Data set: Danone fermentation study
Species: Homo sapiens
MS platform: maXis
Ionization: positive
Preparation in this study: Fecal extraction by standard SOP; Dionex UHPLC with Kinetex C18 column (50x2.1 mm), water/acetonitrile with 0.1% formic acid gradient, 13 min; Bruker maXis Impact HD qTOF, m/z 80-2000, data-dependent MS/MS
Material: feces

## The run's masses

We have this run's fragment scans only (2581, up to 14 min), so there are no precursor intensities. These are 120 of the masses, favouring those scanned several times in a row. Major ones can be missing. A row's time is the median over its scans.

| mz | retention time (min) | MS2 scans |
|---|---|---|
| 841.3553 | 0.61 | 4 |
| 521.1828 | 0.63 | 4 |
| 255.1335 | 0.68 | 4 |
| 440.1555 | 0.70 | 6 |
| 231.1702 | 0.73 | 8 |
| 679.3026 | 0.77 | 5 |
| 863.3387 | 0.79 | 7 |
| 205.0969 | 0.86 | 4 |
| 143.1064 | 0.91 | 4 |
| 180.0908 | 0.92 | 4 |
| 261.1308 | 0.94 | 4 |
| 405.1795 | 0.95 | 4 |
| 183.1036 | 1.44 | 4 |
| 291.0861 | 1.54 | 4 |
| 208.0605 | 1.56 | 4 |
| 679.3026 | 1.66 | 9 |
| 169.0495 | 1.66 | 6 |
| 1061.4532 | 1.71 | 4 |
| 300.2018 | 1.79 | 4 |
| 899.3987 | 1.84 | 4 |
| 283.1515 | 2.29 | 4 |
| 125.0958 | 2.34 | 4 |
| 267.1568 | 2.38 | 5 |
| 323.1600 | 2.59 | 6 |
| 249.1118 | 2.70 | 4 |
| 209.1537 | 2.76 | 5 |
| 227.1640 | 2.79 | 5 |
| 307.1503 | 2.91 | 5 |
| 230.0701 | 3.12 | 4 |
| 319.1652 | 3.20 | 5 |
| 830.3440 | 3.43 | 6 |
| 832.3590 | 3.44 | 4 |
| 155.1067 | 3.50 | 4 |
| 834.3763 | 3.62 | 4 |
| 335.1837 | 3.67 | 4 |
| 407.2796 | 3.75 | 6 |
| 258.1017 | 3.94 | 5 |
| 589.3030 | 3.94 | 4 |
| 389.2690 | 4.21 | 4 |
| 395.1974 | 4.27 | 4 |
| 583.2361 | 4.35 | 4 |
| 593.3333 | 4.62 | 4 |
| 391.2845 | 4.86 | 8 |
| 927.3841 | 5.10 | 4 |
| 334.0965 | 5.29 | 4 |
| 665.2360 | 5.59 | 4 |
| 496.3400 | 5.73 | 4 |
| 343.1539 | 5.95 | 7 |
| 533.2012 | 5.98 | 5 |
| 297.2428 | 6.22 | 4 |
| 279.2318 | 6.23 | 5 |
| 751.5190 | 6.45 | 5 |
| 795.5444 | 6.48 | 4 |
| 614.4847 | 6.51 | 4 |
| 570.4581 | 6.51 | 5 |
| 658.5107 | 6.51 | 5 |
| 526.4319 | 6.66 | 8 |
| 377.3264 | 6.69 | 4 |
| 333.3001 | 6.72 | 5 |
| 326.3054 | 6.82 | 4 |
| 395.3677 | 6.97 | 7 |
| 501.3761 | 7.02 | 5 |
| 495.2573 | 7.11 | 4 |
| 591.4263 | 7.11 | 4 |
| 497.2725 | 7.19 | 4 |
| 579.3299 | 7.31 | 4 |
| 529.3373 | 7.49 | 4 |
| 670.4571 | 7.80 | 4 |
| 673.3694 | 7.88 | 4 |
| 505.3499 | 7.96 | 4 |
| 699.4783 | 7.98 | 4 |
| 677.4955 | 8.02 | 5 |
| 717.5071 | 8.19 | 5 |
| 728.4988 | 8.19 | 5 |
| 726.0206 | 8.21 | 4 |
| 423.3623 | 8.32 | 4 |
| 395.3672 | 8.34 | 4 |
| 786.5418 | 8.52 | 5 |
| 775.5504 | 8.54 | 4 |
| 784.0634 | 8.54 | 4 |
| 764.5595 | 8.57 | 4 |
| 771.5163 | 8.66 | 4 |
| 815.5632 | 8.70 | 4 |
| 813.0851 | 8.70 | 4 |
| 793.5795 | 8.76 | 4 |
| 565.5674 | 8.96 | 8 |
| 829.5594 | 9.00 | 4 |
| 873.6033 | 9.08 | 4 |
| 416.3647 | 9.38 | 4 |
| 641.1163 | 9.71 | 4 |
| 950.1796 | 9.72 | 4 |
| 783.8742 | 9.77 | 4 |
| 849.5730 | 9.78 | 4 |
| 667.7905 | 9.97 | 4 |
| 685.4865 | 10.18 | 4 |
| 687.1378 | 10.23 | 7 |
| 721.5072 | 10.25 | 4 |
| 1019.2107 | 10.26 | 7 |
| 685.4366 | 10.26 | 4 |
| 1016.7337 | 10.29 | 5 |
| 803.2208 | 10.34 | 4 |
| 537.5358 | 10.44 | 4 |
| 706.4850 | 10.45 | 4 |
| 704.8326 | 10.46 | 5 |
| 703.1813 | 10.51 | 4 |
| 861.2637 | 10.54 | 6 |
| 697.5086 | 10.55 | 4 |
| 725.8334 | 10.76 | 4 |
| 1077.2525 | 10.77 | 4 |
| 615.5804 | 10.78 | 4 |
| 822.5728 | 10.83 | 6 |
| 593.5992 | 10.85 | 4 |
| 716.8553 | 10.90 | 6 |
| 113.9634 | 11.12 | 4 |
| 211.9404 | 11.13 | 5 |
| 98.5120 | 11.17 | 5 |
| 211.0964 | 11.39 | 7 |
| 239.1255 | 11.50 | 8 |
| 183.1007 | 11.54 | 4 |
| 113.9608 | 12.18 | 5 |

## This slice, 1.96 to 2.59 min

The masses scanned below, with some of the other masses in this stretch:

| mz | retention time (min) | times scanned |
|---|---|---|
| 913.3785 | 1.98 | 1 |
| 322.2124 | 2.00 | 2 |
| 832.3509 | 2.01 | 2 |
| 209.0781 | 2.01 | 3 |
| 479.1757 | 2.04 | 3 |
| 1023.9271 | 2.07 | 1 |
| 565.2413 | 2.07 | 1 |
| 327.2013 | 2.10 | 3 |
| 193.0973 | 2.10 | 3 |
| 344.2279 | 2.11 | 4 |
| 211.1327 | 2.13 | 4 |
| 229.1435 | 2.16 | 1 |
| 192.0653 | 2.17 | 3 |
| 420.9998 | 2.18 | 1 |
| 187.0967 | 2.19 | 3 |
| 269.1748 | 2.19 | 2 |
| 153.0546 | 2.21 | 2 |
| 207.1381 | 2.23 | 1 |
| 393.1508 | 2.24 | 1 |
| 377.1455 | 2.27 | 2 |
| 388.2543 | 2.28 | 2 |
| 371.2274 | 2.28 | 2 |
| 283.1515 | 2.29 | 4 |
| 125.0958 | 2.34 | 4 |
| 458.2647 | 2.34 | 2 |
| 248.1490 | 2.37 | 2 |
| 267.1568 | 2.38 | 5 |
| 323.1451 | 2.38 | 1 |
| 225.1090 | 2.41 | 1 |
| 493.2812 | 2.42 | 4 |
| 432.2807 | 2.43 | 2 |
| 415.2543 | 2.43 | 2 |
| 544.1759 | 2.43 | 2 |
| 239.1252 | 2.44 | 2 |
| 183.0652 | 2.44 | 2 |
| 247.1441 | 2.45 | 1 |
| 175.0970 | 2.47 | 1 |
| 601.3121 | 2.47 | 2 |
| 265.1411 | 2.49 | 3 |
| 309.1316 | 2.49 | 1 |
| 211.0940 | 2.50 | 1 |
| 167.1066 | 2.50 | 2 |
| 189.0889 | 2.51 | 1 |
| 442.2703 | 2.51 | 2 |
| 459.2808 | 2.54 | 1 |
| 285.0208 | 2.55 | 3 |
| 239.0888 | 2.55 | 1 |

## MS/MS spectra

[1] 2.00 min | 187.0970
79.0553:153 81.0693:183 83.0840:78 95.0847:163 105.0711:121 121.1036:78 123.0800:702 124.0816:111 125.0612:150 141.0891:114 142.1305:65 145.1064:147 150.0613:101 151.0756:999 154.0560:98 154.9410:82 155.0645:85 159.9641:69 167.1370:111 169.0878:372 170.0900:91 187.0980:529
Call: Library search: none. No formula scored well. Neutral losses: 2 H2O to 151.0756, CH2O2 + H2O to 123.0800. Low-mass fragments fit 123.0800 C8H11O+, 81.0693 C6H9+.

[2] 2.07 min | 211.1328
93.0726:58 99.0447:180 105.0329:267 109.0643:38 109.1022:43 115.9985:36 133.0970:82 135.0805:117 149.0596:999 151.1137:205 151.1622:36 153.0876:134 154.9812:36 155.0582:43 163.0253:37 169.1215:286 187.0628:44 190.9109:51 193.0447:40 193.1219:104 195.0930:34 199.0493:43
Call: C12H19O3+; most likely C12H18O3 as [M+H]+. No structure assigned. This scan alone may not settle the call.
Fragment ions: m/z 193.1219 C12H17O2+ | m/z 169.1215 C10H17O2+ | m/z 149.0596 C9H9O2+ | m/z 135.0805 C9H11O+ | m/z 105.0329 C7H5O+ | m/z 99.0447 C5H7O2+

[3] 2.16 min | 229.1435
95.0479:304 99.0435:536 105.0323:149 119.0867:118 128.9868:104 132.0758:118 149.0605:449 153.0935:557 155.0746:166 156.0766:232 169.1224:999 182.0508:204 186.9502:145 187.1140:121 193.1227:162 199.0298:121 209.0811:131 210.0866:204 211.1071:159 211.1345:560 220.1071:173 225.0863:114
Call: The ion is C12H21O4+.

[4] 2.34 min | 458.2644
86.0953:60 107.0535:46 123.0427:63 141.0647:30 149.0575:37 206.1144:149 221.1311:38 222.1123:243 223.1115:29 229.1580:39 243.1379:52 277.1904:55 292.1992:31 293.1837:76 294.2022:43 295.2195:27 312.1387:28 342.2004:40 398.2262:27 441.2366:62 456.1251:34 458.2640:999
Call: Best ion formula, uncertain: C25H36N3O5+.
Fragment ions: m/z 458.2640 C25H36N3O5+ precursor | m/z 441.2366 C25H33N2O5+ | m/z 342.2004 C16H28N3O5+ | m/z 294.2022 C12H28N3O5+ | m/z 277.1904 C16H25N2O2+ | m/z 243.1379 C16H19O2+ | m/z 229.1580 C16H21O+ | m/z 223.1115 C16H15O+ | m/z 222.1123 C12H16NO3+ | m/z 221.1311 C17H17+ | m/z 149.0575 C7H7N3O+• | m/z 141.0647 C6H9N2O2+ | m/z 123.0427 C7H7O2+ | m/z 86.0953 C5H12N+

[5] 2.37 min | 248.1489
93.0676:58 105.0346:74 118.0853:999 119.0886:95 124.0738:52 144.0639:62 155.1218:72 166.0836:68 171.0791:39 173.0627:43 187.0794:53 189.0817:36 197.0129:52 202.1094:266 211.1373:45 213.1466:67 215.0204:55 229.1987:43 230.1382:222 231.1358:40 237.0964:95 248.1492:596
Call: C11H22NO5+; most likely C11H21NO5 as [M+H]+. No structure assigned. Likely class: Carboxylic acids and derivatives.
Fragment ions: m/z 248.1492 C11H22NO5+ precursor | m/z 230.1382 C11H20NO4+ | m/z 118.0853 C5H12NO2+

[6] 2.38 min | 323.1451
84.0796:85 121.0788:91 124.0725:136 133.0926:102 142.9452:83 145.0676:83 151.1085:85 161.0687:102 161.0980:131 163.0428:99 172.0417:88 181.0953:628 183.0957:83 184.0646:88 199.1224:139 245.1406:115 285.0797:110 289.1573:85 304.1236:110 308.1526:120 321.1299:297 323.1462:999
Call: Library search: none. No formula scored well. Neutral losses: H2S to 289.1573.

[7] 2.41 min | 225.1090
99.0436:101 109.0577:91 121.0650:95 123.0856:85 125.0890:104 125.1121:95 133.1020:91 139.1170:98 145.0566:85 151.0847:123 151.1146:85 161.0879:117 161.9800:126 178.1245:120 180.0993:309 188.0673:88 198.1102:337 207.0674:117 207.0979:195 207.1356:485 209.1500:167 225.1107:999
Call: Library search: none. No formula scored well. Neutral losses: H2O to 207.0979. Low-mass fragments fit 99.0436 C5H7O2+.

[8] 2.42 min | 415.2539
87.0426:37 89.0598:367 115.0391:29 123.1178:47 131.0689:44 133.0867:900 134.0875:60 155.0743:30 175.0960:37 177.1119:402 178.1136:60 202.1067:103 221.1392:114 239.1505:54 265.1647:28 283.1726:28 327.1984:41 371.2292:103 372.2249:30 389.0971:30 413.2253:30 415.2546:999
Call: The ion is C18H39O10+. This scan alone may not settle the call.

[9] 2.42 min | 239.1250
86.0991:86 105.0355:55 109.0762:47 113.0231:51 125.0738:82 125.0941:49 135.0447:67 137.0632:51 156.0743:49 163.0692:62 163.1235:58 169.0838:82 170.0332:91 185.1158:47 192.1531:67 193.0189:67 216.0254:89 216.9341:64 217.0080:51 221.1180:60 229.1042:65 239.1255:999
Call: Best ion formula, uncertain: C11H20NaO4+. This scan alone may not settle the call.

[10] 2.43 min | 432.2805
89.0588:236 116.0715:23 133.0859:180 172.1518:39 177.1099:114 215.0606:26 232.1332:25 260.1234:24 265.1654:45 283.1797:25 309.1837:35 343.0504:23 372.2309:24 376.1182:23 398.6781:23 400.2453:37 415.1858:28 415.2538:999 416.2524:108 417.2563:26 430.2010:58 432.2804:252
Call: The ion is C18H42NO10+. Another ion of the same compound would help confirm this.

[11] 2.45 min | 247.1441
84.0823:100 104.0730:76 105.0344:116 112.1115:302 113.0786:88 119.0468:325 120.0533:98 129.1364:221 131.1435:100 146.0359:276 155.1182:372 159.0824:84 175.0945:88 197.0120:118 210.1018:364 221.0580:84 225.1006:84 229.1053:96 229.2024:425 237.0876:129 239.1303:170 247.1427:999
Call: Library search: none. No formula scored well. Low-mass fragments fit 112.1115 C7H14N+.

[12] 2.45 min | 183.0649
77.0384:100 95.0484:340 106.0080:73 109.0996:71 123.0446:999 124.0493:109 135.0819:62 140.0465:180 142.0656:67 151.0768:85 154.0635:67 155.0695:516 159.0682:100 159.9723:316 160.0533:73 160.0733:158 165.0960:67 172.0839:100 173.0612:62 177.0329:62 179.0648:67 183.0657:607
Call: C9H11O4+; most likely C9H10O4 as [M+H]+. No structure assigned.
Ranked candidates for C9H10O4 [M+H]+: Syringaldehyde, COc1cc(C=O)cc(OC)c1O 0.26 | other 0.74
Fragment ions: m/z 183.0657 C9H11O4+ precursor | m/z 155.0695 C8H11O3+ | m/z 140.0465 C7H8O3+• | m/z 123.0446 C7H7O2+ | m/z 95.0484 C6H7O+ | m/z 77.0384 C6H5+

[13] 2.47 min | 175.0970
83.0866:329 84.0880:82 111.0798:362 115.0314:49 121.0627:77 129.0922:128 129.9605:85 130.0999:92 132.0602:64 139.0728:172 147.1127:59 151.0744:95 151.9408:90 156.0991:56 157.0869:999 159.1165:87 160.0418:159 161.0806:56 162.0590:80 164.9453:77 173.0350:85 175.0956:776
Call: The ion is C8H15O4+. This scan alone may not settle the call.

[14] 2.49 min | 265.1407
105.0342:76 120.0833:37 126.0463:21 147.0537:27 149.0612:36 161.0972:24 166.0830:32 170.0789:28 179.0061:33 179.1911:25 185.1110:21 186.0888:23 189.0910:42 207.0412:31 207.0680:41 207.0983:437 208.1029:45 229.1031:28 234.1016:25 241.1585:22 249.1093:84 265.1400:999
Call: Best ion formula, uncertain: C13H22NaO4+.
Fragment ions: m/z 265.1400 C13H22NaO4+ precursor | m/z 249.1093 C12H18NaO4+ | m/z 207.0983 C10H16NaO3+

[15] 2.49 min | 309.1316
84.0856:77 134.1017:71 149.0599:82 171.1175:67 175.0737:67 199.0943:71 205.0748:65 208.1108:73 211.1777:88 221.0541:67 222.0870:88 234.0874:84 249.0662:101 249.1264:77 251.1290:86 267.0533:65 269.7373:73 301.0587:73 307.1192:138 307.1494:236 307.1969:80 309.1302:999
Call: Best ion formula, uncertain: C14H22NaO6+. This scan alone may not settle the call.

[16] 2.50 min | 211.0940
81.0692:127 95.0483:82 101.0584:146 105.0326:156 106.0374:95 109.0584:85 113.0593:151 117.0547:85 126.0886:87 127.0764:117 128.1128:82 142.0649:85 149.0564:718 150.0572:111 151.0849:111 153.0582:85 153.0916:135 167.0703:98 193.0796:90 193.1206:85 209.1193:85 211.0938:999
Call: Best ion formula, uncertain: C9H16NaO4+.

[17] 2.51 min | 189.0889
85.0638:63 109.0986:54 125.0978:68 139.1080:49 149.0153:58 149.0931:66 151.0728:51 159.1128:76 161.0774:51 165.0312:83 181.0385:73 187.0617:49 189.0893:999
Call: The ion is C10H14NaO2+. Another ion of the same compound would help confirm this.

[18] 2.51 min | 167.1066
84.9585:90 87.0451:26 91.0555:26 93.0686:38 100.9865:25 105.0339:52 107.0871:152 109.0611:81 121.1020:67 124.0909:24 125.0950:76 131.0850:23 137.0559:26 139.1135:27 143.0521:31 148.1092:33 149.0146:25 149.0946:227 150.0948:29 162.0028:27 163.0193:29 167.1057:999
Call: C10H15O2+; most likely C10H14O2 as [M+H]+. No structure assigned.

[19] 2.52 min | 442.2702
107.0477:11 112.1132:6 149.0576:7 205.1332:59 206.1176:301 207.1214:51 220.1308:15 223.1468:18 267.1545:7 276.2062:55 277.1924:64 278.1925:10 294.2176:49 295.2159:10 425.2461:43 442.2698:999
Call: C25H36N3O4+; most likely C25H35N3O4 as [M+H]+. No structure assigned. Likely class: Phenols.
Ranked candidates for C25H35N3O4 [M+H]+: NCCCCN(CCCNC(=O)CCc1ccc(O)cc1)C(=O)CCc1ccc(O)cc1 (in silico) 0.11 | O=C(CCc1ccc(O)cc1)NCCCCNCCCNC(=O)CCc1ccc(O)cc1 (in silico) 0.05 | other 0.84
Fragment ions: m/z 442.2698 C25H36N3O4+ precursor | m/z 276.2062 C16H26N3O+ | m/z 223.1468 C17H19+ | m/z 206.1176 C12H16NO2+ | m/z 205.1332 C12H17N2O+

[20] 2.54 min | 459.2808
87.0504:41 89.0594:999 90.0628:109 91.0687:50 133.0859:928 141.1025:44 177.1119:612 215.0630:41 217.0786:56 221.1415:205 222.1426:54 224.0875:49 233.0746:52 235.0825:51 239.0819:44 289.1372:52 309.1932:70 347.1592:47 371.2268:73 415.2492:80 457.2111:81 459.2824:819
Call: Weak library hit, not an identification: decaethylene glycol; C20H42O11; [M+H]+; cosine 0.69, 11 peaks. No formula scored well. Low-mass fragments fit 133.0859 C6H13O3+, 89.0594 C4H9O2+. Often a marker: 133.0859 (polyethylene glycol unit), 89.0594 (polyethylene glycol unit); isomers are possible.

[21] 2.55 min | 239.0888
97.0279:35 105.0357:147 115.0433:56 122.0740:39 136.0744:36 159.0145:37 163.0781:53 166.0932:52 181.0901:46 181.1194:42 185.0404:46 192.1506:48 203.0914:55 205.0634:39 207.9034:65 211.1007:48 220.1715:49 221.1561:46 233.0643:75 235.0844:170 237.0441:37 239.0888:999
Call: Best ion formula, uncertain: C10H16NaO5+. Another ion of the same compound would help confirm this.

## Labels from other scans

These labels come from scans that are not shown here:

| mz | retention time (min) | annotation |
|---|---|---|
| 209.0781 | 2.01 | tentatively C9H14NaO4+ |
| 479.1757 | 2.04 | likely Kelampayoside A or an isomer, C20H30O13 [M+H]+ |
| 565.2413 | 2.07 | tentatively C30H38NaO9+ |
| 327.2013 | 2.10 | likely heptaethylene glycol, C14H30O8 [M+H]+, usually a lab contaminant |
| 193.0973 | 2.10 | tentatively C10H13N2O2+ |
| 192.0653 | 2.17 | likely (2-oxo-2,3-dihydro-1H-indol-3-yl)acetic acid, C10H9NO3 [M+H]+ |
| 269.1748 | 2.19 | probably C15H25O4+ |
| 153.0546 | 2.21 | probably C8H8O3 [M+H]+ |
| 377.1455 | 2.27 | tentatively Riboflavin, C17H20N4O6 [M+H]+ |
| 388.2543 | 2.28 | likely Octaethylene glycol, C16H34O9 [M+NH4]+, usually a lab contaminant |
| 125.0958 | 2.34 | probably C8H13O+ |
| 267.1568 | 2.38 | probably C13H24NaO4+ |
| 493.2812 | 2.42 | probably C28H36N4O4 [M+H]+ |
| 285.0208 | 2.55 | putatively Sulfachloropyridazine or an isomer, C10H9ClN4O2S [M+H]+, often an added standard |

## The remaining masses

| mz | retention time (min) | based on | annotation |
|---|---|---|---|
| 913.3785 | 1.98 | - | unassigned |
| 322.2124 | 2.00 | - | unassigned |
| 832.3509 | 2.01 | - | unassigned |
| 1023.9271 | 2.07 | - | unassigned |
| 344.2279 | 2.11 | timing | probably [M+NH4]+ of the molecule that gives 327.2013 (likely heptaethylene glycol), usually a lab contaminant |
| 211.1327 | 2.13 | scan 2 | probably C12H18O3 [M+H]+ |
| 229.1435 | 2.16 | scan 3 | probably C12H21O4+ |
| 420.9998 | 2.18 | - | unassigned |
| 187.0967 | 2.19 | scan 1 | unassigned |
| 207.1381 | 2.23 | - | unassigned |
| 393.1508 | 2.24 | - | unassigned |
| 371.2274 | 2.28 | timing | probably [M+H]+ of the molecule that gives 388.2543 (likely Octaethylene glycol), usually a lab contaminant |
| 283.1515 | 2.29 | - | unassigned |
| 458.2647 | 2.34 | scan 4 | tentatively C25H36N3O5+ |
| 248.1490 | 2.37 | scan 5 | probably C11H21NO5 [M+H]+ |
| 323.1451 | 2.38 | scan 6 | unassigned |
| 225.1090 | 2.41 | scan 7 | unassigned |
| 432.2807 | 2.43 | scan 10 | probably C18H42NO10+ |
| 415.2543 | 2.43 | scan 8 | probably C18H39O10+, in a PEG-type series, so probably a contaminant |
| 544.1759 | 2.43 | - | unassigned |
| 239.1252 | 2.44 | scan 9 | tentatively C11H20NaO4+ |
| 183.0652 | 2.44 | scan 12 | probably C9H10O4 [M+H]+ |
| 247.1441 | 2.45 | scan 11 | unassigned |
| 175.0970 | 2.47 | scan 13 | probably C8H15O4+ |
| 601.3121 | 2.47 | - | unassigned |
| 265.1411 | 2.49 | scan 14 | tentatively C13H22NaO4+ |
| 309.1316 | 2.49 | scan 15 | tentatively C14H22NaO6+ |
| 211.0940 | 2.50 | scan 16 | tentatively C9H16NaO4+ |
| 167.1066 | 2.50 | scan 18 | probably C10H14O2 [M+H]+ |
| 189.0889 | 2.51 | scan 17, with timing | probably [M+Na]+ of the molecule that gives 167.1066 (C10H14O2) |
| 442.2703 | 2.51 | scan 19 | probably C25H35N3O4 [M+H]+ |
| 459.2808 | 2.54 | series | likely a PEG-type polymer or detergent, in a series 44.026 Da apart in neutral mass |
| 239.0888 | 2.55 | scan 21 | tentatively C10H16NaO5+ |

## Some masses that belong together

- At 2.10 min, 2 masses probably come from one molecule, likely heptaethylene glycol (C14H30O8), usually a lab contaminant: 327.2013 [M+H]+ and 344.2279 [M+NH4]+.
- At 2.28 min, 2 masses probably come from one molecule, likely Octaethylene glycol (C16H34O9), usually a lab contaminant: 388.2543 [M+NH4]+ and 371.2274 [M+H]+.
- At 2.50 min, 2 masses probably come from one molecule, C10H14O2: 167.1066 [M+H]+ and 189.0889 [M+Na]+.